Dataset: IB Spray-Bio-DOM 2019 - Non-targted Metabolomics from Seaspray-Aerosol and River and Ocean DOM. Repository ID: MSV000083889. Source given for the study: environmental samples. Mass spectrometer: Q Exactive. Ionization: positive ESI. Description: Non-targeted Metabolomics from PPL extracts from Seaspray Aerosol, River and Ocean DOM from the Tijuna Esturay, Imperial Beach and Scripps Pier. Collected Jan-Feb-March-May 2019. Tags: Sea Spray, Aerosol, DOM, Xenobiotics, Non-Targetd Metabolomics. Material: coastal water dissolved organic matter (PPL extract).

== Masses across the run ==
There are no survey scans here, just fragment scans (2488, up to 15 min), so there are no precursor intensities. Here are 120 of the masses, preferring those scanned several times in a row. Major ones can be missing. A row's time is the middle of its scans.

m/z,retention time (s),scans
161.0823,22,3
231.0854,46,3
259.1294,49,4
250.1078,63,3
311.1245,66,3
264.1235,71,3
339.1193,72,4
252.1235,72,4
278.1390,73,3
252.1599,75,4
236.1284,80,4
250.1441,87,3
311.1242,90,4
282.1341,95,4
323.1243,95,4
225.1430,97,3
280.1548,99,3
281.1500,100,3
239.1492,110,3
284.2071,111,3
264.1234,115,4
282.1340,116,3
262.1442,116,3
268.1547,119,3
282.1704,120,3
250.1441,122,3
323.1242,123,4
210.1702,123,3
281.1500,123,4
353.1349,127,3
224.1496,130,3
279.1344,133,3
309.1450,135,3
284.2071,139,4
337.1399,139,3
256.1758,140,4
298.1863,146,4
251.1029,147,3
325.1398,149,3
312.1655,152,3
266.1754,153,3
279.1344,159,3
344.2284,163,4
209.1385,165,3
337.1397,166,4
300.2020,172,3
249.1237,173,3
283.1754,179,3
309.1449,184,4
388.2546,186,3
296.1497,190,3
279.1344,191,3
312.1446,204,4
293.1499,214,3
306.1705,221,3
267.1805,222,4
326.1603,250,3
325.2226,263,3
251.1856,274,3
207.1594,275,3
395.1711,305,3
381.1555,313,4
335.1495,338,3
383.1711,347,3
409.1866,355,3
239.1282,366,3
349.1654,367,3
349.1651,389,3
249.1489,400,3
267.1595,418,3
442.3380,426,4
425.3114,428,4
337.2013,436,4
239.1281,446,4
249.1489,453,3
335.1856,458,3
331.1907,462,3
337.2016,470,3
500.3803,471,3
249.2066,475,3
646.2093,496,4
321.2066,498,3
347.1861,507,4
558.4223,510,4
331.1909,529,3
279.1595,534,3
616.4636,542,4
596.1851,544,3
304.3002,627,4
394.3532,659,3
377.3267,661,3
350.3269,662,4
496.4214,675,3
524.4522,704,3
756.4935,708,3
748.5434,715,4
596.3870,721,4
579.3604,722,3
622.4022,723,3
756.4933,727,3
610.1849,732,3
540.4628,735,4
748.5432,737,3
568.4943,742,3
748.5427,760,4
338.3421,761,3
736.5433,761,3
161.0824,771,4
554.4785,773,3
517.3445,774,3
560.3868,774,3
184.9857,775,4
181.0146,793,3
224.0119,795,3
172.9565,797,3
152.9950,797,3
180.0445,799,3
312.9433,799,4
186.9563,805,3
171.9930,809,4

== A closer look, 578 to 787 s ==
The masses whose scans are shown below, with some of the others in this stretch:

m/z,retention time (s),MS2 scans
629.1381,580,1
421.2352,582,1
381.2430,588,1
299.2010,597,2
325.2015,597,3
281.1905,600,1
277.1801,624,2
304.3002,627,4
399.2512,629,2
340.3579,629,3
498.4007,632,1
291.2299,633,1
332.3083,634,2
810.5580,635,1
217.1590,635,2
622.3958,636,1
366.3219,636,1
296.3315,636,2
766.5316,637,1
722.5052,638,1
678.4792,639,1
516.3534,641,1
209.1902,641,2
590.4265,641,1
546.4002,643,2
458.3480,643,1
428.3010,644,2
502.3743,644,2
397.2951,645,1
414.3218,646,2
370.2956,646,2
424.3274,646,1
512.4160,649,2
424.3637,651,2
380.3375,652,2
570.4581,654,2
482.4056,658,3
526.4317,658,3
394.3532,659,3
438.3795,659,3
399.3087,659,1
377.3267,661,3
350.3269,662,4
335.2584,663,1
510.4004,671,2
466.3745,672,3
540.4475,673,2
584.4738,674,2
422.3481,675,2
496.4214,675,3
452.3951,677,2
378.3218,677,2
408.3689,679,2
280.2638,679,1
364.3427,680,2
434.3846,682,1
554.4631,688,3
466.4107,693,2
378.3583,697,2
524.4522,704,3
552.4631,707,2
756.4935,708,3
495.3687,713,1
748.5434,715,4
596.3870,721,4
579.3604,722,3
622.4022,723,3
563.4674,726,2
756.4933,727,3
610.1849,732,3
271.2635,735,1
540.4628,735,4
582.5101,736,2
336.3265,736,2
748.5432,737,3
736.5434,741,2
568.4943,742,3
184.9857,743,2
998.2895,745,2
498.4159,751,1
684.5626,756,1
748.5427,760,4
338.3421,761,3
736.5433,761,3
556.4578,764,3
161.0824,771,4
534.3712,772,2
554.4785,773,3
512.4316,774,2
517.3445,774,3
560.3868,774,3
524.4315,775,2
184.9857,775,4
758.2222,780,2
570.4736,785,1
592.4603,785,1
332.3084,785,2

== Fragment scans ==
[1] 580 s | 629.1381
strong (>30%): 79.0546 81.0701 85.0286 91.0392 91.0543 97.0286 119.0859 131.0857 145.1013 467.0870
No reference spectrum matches. Candidate ion formulas, none certain: C30H26N2NaO12+ 0.10. By mass alone: 145.1013 C11H13+, 131.0857 C10H11+, 119.0859 C9H11+, 97.0286 C5H5O2+, 91.0543 C7H7+, 91.0392 C3H7O3+, 85.0286 C4H5O2+, 81.0701 C6H9+, 79.0546 C6H7+. Possible markers: 91.0543 (benzyl or tropylium).

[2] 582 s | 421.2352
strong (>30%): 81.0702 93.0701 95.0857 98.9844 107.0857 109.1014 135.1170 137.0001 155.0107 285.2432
Composition C25H34NaO4+; not identified further. This ion alone may not settle the call.
Fragment ions: 81.0702 C6H9+; 93.0701 C7H9+; 95.0857 C7H11+; 107.0857 C8H11+; 109.1014 C8H13+; 135.1170 C10H15+

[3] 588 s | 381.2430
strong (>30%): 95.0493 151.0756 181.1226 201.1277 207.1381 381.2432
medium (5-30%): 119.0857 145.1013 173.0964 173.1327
Composition C25H33O3+; not identified further.
Fragment ions: 95.0493 C6H7O+; 119.0857 C9H11+; 145.1013 C11H13+; 151.0756 C9H11O2+; 173.0964 C12H13O+; 173.1327 C13H17+; 181.1226 C11H17O2+; 201.1277 C14H17O+; 207.1381 C13H19O2+; 381.2432 C25H33O3+ (precursor)

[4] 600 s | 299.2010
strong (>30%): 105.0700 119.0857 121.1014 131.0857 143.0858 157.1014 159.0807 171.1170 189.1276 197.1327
Composition C20H27O2+; not identified further.
Fragment ions: 105.0700 C8H9+; 119.0857 C9H11+; 121.1014 C9H13+; 131.0857 C10H11+; 143.0858 C11H11+; 157.1014 C12H13+; 159.0807 C11H11O+; 171.1170 C13H15+; 189.1276 C13H17O+; 197.1327 C15H17+

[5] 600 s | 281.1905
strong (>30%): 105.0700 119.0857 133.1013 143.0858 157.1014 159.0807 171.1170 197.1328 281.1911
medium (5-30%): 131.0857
Composition C20H25O+; not identified further.
Fragment ions: 105.0700 C8H9+; 119.0857 C9H11+; 131.0857 C10H11+; 133.1013 C10H13+; 143.0858 C11H11+; 157.1014 C12H13+; 159.0807 C11H11O+; 171.1170 C13H15+; 197.1328 C15H17+; 281.1911 C20H25O+ (precursor)

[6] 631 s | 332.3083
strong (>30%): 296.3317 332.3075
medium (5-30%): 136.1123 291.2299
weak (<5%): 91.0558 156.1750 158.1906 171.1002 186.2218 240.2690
Composition C20H43ClN+; not identified further.
Fragment ions: 186.2218 C12H28N+; 296.3317 C20H42N+; 332.3075 C20H43ClN+ (precursor)

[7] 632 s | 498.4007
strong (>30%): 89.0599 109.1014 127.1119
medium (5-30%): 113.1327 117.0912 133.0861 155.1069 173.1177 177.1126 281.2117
Likely formula C25H52O8 ([M+NH4]+, ion C25H56NO8+). A better scan would help confirm this.
Fragment ions: 89.0599 C4H9O2+; 109.1014 C8H13+; 113.1327 C8H17+; 117.0912 C6H13O2+; 127.1119 C8H15O+; 133.0861 C6H13O3+; 155.1069 C9H15O2+; 173.1177 C9H17O3+; 177.1126 C8H17O4+

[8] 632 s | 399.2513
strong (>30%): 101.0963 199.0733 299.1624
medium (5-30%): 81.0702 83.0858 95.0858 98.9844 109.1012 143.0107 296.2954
Likely Tri(butoxyethyl)phosphate, CCCCOCCOP(=O)(OCCOCCCC)OCCOCCCC (C18H39O7P, [M+H]+).
Fragment ions: 81.0702 C6H9+; 83.0858 C6H11+; 95.0858 C7H11+; 98.9844 H4O4P+; 101.0963 C6H13O+ (piece *CCOCCCC); 109.1012 C8H13+; 143.0107 C2H8O5P+; 199.0733 C6H16O5P+; 299.1624 C12H28O6P+ (piece *OP(=O)(OCCOCCCC)OCCOCCCC)
Possible structures for C18H39O7P [M+H]+ (probability): Tri(butoxyethyl)phosphate, CCCCOCCOP(=O)(OCCOCCCC)OCCOCCCC (87%); none of these (13%)

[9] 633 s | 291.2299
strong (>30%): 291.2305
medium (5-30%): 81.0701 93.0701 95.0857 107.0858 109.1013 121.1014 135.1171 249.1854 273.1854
Best ion formula, uncertain: C17H32NaO2+.
Fragment ions: 81.0701 C6H9+; 93.0701 C7H9+; 95.0857 C7H11+; 107.0858 C8H11+; 109.1013 C8H13+; 121.1014 C9H13+; 135.1171 C10H15+; 291.2305 C17H32NaO2+ (precursor)

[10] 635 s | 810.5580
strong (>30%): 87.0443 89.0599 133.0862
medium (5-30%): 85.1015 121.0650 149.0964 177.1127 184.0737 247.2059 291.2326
[M+NH4]+ of C41H76O14; a weak lead is CCCCCCCCCc1ccc(OCCOCCOCCOCCOCCOCCOCCOCCOCCOCCOCCOCCOCCO)cc1 or something close to it.
Fragment ions: 85.1015 C6H13+; 87.0443 C4H7O2+; 89.0599 C4H9O2+; 121.0650 C8H9O+; 133.0862 C6H13O3+; 149.0964 C10H13O+; 177.1127 C8H17O4+; 247.2059 C17H27O+; 291.2326 C19H31O2+
Possible structures for C41H76O14 [M+NH4]+ (probability): CCCCCCCCCc1ccc(OCCOCCOCCOCCOCCOCCOCCOCCOCCOCCOCCOCCOCCO)cc1 (23%); CCCCCCC(C)(C)c1ccc(OCCOCCOCCOCCOCCOCCOCCOCCOCCOCCOCCOCCOCCO)cc1 (5%); CCC(C)CCC(CC)c1ccc(OCCOCCOCCOCCOCCOCCOCCOCCOCCOCCOCCOCCOCCO)cc1 (5%); CCCCCC(C)(CC)c1ccc(OCCOCCOCCOCCOCCOCCOCCOCCOCCOCCOCCOCCOCCO)cc1 (3%); none of these (64%)

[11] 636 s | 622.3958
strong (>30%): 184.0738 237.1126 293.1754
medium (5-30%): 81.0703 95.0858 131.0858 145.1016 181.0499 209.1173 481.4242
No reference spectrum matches. Candidate ion formulas, none certain: C34H56NO9+ 0.81. If C34H56NO9+: peaks explained: 293.1754 C17H25O4+, 237.1126 C13H17O4+, 209.1173 C12H17O3+, 181.0499 C9H9O4+, 145.1016 C11H13+, 131.0858 C10H11+, 95.0858 C7H11+, 81.0703 C6H9+.

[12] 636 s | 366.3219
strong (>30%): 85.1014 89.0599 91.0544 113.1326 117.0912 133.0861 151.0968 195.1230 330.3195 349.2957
Composition C19H44NO5+; not identified further.
Fragment ions: 85.1014 C6H13+; 91.0544 C7H7+; 113.1326 C8H17+; 117.0912 C6H13O2+; 151.0968 C6H15O4+; 195.1230 C8H19O5+; 349.2957 C19H41O5+

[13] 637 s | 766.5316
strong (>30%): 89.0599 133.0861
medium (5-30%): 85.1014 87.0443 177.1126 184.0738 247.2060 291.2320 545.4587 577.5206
[M+NH4]+ of C39H72O13; a weak lead is CCCCCCCCCc1ccc(OCCOCCOCCOCCOCCOCCOCCOCCOCCOCCOCCOCCO)cc1 or something close to it.
Fragment ions: 85.1014 C6H13+; 87.0443 C4H7O2+; 89.0599 C4H9O2+; 133.0861 C6H13O3+; 177.1126 C8H17O4+; 247.2060 C17H27O+; 291.2320 C19H31O2+; 577.5206 C37H69O4+
Possible structures for C39H72O13 [M+NH4]+ (probability): CCCCCCCCCc1ccc(OCCOCCOCCOCCOCCOCCOCCOCCOCCOCCOCCOCCO)cc1 (33%); CCCCCCC(C)(C)c1ccc(OCCOCCOCCOCCOCCOCCOCCOCCOCCOCCOCCOCCO)cc1 (4%); none of these (63%)

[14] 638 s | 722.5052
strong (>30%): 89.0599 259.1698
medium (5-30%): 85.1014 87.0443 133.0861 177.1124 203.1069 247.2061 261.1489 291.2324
[M+NH4]+ of C37H68O12; a weak lead is CCCCCCCCCc1ccc(OCCOCCOCCOCCOCCOCCOCCOCCOCCOCCOCCO)cc1 or something close to it. A better scan would help confirm this.
Fragment ions: 85.1014 C6H13+; 87.0443 C4H7O2+; 89.0599 C4H9O2+; 133.0861 C6H13O3+; 177.1124 C8H17O4+; 203.1069 C13H15O2+; 247.2061 C17H27O+; 259.1698 C17H23O2+; 261.1489 C16H21O3+; 291.2324 C19H31O2+
Possible structures for C37H68O12 [M+NH4]+ (probability): CCCCCCCCCc1ccc(OCCOCCOCCOCCOCCOCCOCCOCCOCCOCCOCCO)cc1 (30%); CCCCCCC(C)(C)c1ccc(OCCOCCOCCOCCOCCOCCOCCOCCOCCOCCOCCO)cc1 (9%); CCC(C)CCC(CC)c1ccc(OCCOCCOCCOCCOCCOCCOCCOCCOCCOCCOCCO)cc1 (5%); none of these (56%)

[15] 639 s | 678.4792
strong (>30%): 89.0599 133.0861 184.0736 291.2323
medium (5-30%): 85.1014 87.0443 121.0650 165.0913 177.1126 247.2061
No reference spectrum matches. No formula scored well. By mass alone: 165.0913 C10H13O2+, 133.0861 C6H13O3+, 121.0650 C8H9O+, 89.0599 C4H9O2+, 87.0443 C4H7O2+, 85.1014 C6H13+. Possible markers: 133.0861 (polyethylene glycol unit), 89.0599 (polyethylene glycol unit).

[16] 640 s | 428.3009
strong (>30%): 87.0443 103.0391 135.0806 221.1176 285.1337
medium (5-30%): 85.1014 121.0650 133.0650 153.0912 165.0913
Likely formula C23H38O6 ([M+NH4]+, ion C23H42NO6+).
Fragment ions: 85.1014 C6H13+; 87.0443 C4H7O2+; 103.0391 C4H7O3+; 121.0650 C8H9O+; 133.0650 C9H9O+; 135.0806 C9H11O+; 153.0912 C9H13O2+; 165.0913 C10H13O2+; 221.1176 C13H17O3+; 285.1337 C14H21O6+

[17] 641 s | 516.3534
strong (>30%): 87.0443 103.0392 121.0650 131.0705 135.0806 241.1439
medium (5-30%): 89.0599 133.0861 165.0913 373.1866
[M+NH4]+ of C27H46O8; a weak lead is CCCCCCCCCc1ccc(OCCOCCOCCOCCOCCOCC(=O)O)cc1 or something close to it.
Fragment ions: 87.0443 C4H7O2+; 103.0392 C4H7O3+; 121.0650 C8H9O+; 131.0705 C6H11O3+; 135.0806 C9H11O+; 165.0913 C10H13O2+; 241.1439 C13H21O4+; 373.1866 C18H29O8+
Possible structures for C27H46O8 [M+NH4]+ (probability): CCCCCCCCCc1ccc(OCCOCCOCCOCCOCCOCC(=O)O)cc1 (42%); CCC(C)CCC(CC)c1ccc(OCCOCCOCCOCCOCCOCC(=O)O)cc1 (8%); none of these (50%)

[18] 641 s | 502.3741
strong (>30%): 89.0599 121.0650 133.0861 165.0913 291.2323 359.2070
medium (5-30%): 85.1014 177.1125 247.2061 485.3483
Likely formula C27H48O7 ([M+NH4]+, ion C27H52NO7+).
Fragment ions: 85.1014 C6H13+; 121.0650 C8H9O+; 165.0913 C10H13O2+; 247.2061 C17H27O+; 359.2070 C18H31O7+; 485.3483 C27H49O7+
Possible structures for C27H48O7 [M+NH4]+ (probability): CCCCCCC(C)(C)c1ccc(OCCOCCOCCOCCOCCOCCO)cc1 (21%); CCCCCCCCCc1ccc(OCCOCCOCCOCCOCCOCCO)cc1 (14%); none of these (65%)

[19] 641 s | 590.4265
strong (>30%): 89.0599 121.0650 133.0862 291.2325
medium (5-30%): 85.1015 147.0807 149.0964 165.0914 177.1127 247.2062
[M+NH4]+ of C31H56O9; a weak lead is CCCCCCCCCc1ccc(OCCOCCOCCOCCOCCOCCOCCOCCO)cc1 or something close to it. Class: Phenol ethers.
Fragment ions: 85.1015 C6H13+; 121.0650 C8H9O+; 147.0807 C10H11O+; 149.0964 C10H13O+; 165.0914 C10H13O2+; 247.2062 C17H27O+; 291.2325 C19H31O2+
Possible structures for C31H56O9 [M+NH4]+ (probability): CCCCCCCCCc1ccc(OCCOCCOCCOCCOCCOCCOCCOCCO)cc1 (30%); CCCCCCC(C)(C)c1ccc(OCCOCCOCCOCCOCCOCCOCCOCCO)cc1 (20%); none of these (50%)

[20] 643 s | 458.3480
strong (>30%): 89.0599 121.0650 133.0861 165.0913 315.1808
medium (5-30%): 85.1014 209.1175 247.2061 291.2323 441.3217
Likely formula C25H44O6 ([M+NH4]+, ion C25H48NO6+). Class: Benzene and substituted derivatives.
Fragment ions: 85.1014 C6H13+; 121.0650 C8H9O+; 165.0913 C10H13O2+; 209.1175 C12H17O3+; 247.2061 C17H27O+; 315.1808 C16H27O6+; 441.3217 C25H45O6+
Possible structures for C25H44O6 [M+NH4]+ (probability): CCCCCCC(C)(C)c1ccc(OCCOCCOCCOCCOCCO)cc1 (28%); CCCCCCCCCc1ccc(OCCOCCOCCOCCOCCO)cc1 (14%); none of these (58%)

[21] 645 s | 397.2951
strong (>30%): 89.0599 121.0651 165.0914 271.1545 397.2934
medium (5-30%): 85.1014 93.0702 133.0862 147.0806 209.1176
Likely formula C23H40O5 ([M+H]+, ion C23H41O5+).
Fragment ions: 85.1014 C6H13+; 93.0702 C7H9+; 121.0651 C8H9O+; 147.0806 C10H11O+; 165.0914 C10H13O2+; 209.1176 C12H17O3+; 271.1545 C14H23O5+; 397.2934 C23H41O5+ (precursor)
Possible structures for C23H40O5 [M+H]+ (probability): CCCCCCC(C)(C)c1ccc(OCCOCCOCCOCCO)cc1 (25%); nonoxynol 4, CCCCCCCCCc1ccc(OCCOCCOCCOCCO)cc1 (19%); none of these (56%)

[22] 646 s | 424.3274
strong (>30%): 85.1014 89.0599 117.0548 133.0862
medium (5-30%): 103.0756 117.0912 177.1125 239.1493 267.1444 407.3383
Likely CCCCCCCCCCOCCOCCOCCOCCOCC(=O)OC or a close isomer (C21H42O7, [M+NH4]+).
Fragment ions: 85.1014 C6H13+; 89.0599 C4H9O2+; 103.0756 C5H11O2+; 117.0548 C5H9O3+; 117.0912 C6H13O2+; 133.0862 C6H13O3+; 177.1125 C8H17O4+; 239.1493 C10H23O6+; 267.1444 C11H23O7+

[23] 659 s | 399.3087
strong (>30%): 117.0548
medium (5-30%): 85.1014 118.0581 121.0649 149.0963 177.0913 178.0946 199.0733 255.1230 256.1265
Likely formula C21H44O5 ([M+Na]+, ion C21H44NaO5+). This ion alone may not settle the call.
Fragment ions: 85.1014 C6H13+; 117.0548 C5H9O3+; 121.0649 C8H9O+; 149.0963 C10H13O+

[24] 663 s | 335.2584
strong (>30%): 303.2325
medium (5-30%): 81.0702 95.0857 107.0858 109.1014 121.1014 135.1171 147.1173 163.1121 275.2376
Likely formula C21H34O3 ([M+H]+, ion C21H35O3+).
Fragment ions: 81.0702 C6H9+; 95.0857 C7H11+; 107.0858 C8H11+; 109.1014 C8H13+; 121.1014 C9H13+; 135.1171 C10H15+; 147.1173 C11H15+; 163.1121 C11H15O+; 275.2376 C19H31O+; 303.2325 C20H31O2+

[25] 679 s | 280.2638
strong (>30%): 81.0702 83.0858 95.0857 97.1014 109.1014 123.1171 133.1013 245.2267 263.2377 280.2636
Likely the lipid FA 18:2 amide (C18H33NO, [M+H]+).
Fragment ions: 81.0702 C6H9+; 83.0858 C6H11+; 95.0857 C7H11+; 97.1014 C7H13+; 109.1014 C8H13+; 123.1171 C9H15+; 133.1013 C10H13+; 245.2267 C18H29+; 263.2377 C18H31O+; 280.2636 C18H34NO+ (precursor)

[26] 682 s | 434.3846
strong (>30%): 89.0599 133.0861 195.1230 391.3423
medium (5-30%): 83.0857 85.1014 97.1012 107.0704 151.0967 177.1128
Composition C24H52NO5+; not identified further.
Fragment ions: 83.0857 C6H11+; 85.1014 C6H13+; 97.1012 C7H13+; 107.0704 C4H11O3+; 151.0967 C6H15O4+; 195.1230 C8H19O5+; 391.3423 C22H47O5+

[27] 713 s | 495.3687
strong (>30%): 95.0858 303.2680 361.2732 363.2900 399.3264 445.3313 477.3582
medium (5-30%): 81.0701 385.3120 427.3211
Composition C29H51O6+; not identified further.
Fragment ions: 81.0701 C6H9+; 95.0858 C7H11+; 303.2680 C21H35O+; 361.2732 C23H37O3+; 363.2900 C23H39O3+; 385.3120 C26H41O2+; 399.3264 C27H43O2+; 427.3211 C28H43O3+; 445.3313 C28H45O4+; 477.3582 C29H49O5+

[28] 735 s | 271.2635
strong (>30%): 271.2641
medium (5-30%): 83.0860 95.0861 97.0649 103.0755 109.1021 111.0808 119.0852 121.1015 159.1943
[M+H]+ of C17H34O2; a weak lead is Methyl hexadecanoate, CCCCCCCCCCCCCCCC(=O)OC or something close to it.
Fragment ions: 83.0860 C6H11+; 95.0861 C7H11+; 97.0649 C6H9O+; 103.0755 C5H11O2+; 109.1021 C8H13+; 111.0808 C7H11O+; 121.1015 C9H13+; 271.2641 C17H35O2+ (precursor)

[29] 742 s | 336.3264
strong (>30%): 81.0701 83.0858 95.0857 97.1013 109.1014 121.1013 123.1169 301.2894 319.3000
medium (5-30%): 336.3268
Likely formula C22H41NO ([M+H]+, ion C22H42NO+).
Fragment ions: 81.0701 C6H9+; 83.0858 C6H11+; 95.0857 C7H11+; 97.1013 C7H13+; 109.1014 C8H13+; 121.1013 C9H13+; 123.1169 C9H15+; 301.2894 C22H37+; 319.3000 C22H39O+; 336.3268 C22H42NO+ (precursor)

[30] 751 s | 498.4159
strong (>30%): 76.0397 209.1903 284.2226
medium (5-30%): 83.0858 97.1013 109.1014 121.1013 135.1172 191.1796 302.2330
Composition C29H56NO5+; not identified further. Class: Carboxylic acids and derivatives.
Fragment ions: 76.0397 C2H6NO2+; 83.0858 C6H11+; 97.1013 C7H13+; 109.1014 C8H13+; 121.1013 C9H13+; 135.1172 C10H15+; 191.1796 C14H23+; 209.1903 C14H25O+; 284.2226 C16H30NO3+; 302.2330 C16H32NO4+

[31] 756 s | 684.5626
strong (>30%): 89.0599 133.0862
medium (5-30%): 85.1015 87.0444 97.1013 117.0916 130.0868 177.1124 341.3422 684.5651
Composition C36H78NO10+; not identified further.
Fragment ions: 85.1015 C6H13+; 87.0444 C4H7O2+; 97.1013 C7H13+; 117.0916 C6H13O2+; 341.3422 C22H45O2+; 684.5651 C36H78NO10+ (precursor)

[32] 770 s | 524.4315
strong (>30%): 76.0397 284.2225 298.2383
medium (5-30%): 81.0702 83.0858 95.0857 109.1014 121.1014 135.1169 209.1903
Composition C31H58NO5+; not identified further.
Fragment ions: 76.0397 C2H6NO2+; 81.0702 C6H9+; 83.0858 C6H11+; 95.0857 C7H11+; 109.1014 C8H13+; 121.1014 C9H13+; 135.1169 C10H15+; 209.1903 C14H25O+; 284.2225 C16H30NO3+; 298.2383 C17H32NO3+

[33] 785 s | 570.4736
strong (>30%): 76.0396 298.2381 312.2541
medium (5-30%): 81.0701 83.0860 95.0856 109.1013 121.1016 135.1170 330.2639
Best ion formula, uncertain: C33H64NO6+.
Fragment ions: 76.0396 C2H6NO2+; 81.0701 C6H9+; 83.0860 C6H11+; 95.0856 C7H11+; 109.1013 C8H13+; 121.1016 C9H13+; 135.1170 C10H15+; 298.2381 C17H32NO3+; 312.2541 C18H34NO3+; 330.2639 C18H36NO4+

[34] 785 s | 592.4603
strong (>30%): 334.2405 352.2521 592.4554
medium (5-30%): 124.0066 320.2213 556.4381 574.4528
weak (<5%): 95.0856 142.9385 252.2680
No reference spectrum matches. Candidate ion formulas, none certain: C32H66NO6S+ 0.38. Precursor loses 2 H2O to 556.4381. By mass alone: 95.0856 C7H11+.

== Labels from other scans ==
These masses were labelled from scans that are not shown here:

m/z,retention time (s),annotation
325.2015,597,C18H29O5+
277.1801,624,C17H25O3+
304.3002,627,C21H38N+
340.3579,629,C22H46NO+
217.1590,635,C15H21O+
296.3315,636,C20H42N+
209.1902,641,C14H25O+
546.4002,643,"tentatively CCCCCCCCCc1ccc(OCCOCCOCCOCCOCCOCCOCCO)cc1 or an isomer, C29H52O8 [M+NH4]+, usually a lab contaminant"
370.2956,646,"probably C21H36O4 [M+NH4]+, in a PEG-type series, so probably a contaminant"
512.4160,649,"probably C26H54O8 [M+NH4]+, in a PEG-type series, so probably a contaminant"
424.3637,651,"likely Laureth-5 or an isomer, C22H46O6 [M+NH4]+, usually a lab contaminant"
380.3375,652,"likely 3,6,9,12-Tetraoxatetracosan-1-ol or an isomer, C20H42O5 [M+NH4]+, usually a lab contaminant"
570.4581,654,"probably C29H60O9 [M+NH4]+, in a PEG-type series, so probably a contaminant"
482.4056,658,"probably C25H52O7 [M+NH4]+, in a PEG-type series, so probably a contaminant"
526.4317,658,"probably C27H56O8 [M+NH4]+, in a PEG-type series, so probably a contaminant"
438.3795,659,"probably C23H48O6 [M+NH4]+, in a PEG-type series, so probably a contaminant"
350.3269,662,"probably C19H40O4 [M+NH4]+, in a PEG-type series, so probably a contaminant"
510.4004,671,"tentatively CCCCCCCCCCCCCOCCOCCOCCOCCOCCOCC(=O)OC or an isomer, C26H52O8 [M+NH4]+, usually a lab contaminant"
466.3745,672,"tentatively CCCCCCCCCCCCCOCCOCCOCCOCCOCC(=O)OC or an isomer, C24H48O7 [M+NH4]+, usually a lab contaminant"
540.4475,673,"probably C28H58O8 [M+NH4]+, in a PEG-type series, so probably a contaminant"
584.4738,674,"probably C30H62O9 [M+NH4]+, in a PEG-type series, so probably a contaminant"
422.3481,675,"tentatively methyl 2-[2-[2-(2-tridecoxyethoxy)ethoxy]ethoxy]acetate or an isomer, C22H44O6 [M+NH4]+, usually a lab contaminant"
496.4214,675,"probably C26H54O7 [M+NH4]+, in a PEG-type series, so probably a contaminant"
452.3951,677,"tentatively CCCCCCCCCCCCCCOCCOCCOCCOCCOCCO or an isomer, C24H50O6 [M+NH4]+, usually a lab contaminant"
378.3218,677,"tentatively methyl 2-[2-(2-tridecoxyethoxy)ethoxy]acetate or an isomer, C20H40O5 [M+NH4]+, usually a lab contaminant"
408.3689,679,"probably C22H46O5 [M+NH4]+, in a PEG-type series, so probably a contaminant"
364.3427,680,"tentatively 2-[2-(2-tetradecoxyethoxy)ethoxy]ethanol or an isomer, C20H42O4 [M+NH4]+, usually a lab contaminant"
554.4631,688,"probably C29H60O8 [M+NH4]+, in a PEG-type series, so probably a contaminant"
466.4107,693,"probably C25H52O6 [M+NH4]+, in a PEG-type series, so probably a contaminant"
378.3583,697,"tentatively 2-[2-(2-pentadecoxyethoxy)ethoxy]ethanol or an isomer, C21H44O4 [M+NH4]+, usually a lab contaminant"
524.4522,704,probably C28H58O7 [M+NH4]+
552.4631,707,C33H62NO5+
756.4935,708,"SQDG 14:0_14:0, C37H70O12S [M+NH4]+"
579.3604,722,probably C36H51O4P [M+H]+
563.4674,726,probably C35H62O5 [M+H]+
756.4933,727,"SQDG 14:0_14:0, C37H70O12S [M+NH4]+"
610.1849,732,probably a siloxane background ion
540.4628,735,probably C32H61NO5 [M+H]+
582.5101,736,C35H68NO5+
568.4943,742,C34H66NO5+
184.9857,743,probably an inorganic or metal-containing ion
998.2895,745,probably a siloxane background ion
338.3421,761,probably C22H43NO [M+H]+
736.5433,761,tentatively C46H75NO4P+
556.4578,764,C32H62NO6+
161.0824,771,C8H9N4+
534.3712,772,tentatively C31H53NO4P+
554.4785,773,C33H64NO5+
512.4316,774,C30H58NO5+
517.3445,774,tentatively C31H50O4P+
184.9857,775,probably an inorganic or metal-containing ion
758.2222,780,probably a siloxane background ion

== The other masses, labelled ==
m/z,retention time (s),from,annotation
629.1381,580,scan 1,unlabelled
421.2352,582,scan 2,probably C25H34NaO4+
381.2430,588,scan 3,C25H33O3+
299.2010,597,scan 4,C20H27O2+
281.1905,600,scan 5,C20H25O+
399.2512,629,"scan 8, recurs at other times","likely Tri(butoxyethyl)phosphate, C18H39O7P [M+H]+, usually a lab contaminant (perhaps background, or a peak's tail)"
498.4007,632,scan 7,probably C25H52O8 [M+NH4]+
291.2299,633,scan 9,tentatively C17H32NaO2+
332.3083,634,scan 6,C20H43ClN+
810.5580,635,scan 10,"tentatively CCCCCCCCCc1ccc(OCCOCCOCCOCCOCCOCCOCCOCCOCCOCCOCCOCCOCCO)cc1 or an isomer, C41H76O14 [M+NH4]+, usually a lab contaminant"
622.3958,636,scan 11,unlabelled
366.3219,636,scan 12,C19H44NO5+
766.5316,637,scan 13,"tentatively CCCCCCCCCc1ccc(OCCOCCOCCOCCOCCOCCOCCOCCOCCOCCOCCOCCO)cc1 or an isomer, C39H72O13 [M+NH4]+, usually a lab contaminant"
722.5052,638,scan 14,"tentatively CCCCCCCCCc1ccc(OCCOCCOCCOCCOCCOCCOCCOCCOCCOCCOCCO)cc1 or an isomer, C37H68O12 [M+NH4]+, usually a lab contaminant"
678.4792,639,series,"probably an ethoxylated polymer, one of a series with steps of C2H4O"
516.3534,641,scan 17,"tentatively CCCCCCCCCc1ccc(OCCOCCOCCOCCOCCOCC(=O)O)cc1 or an isomer, C27H46O8 [M+NH4]+, usually a lab contaminant"
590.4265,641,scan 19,"tentatively CCCCCCCCCc1ccc(OCCOCCOCCOCCOCCOCCOCCOCCO)cc1 or an isomer, C31H56O9 [M+NH4]+, usually a lab contaminant"
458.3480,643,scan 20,"probably C25H44O6 [M+NH4]+, in a PEG-type series, so probably a contaminant"
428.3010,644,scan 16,probably C23H38O6 [M+NH4]+
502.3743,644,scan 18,"probably C27H48O7 [M+NH4]+, in a PEG-type series, so probably a contaminant"
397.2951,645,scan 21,probably C23H40O5 [M+H]+
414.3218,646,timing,probably [M+NH4]+ of the molecule that gives 397.2951 (C23H40O5)
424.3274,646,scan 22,"likely CCCCCCCCCCOCCOCCOCCOCCOCC(=O)OC or an isomer, C21H42O7 [M+NH4]+, usually a lab contaminant"
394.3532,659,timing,probably [M+NH4]+ of the molecule that gives 399.3087 (C21H44O5)
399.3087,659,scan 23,probably C21H44O5 [M+Na]+
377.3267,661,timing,probably [M+H]+ of the molecule that gives 399.3087 (C21H44O5)
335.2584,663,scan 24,probably C21H34O3 [M+H]+
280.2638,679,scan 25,"likely FA 18:2 amide, C18H33NO [M+H]+"
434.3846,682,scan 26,C24H52NO5+
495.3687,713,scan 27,C29H51O6+
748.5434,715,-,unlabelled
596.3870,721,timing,probably [M+NH4]+ of the molecule that gives 579.3604 (C36H51O4P)
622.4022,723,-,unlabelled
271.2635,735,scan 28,"tentatively Methyl hexadecanoate or an isomer, C17H34O2 [M+H]+"
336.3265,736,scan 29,probably C22H41NO [M+H]+
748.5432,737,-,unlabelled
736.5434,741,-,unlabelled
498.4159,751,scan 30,C29H56NO5+
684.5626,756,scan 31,"C36H78NO10+, in a PEG-type series, so probably a contaminant"
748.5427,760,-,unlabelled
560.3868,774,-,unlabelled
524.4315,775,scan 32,C31H58NO5+
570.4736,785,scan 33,tentatively C33H64NO6+
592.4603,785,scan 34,unlabelled
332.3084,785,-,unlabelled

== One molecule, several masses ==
- At 645 s, 2 masses probably come from one molecule, C23H40O5: 397.2951 [M+H]+ and 414.3218 [M+NH4]+.
- At 659 s, 3 masses probably come from one molecule, C21H44O5: 399.3087 [M+Na]+, 377.3267 [M+H]+ and 394.3532 [M+NH4]+.
- At 722 s, 2 masses probably come from one molecule, C36H51O4P: 579.3604 [M+H]+ and 596.3870 [M+NH4]+.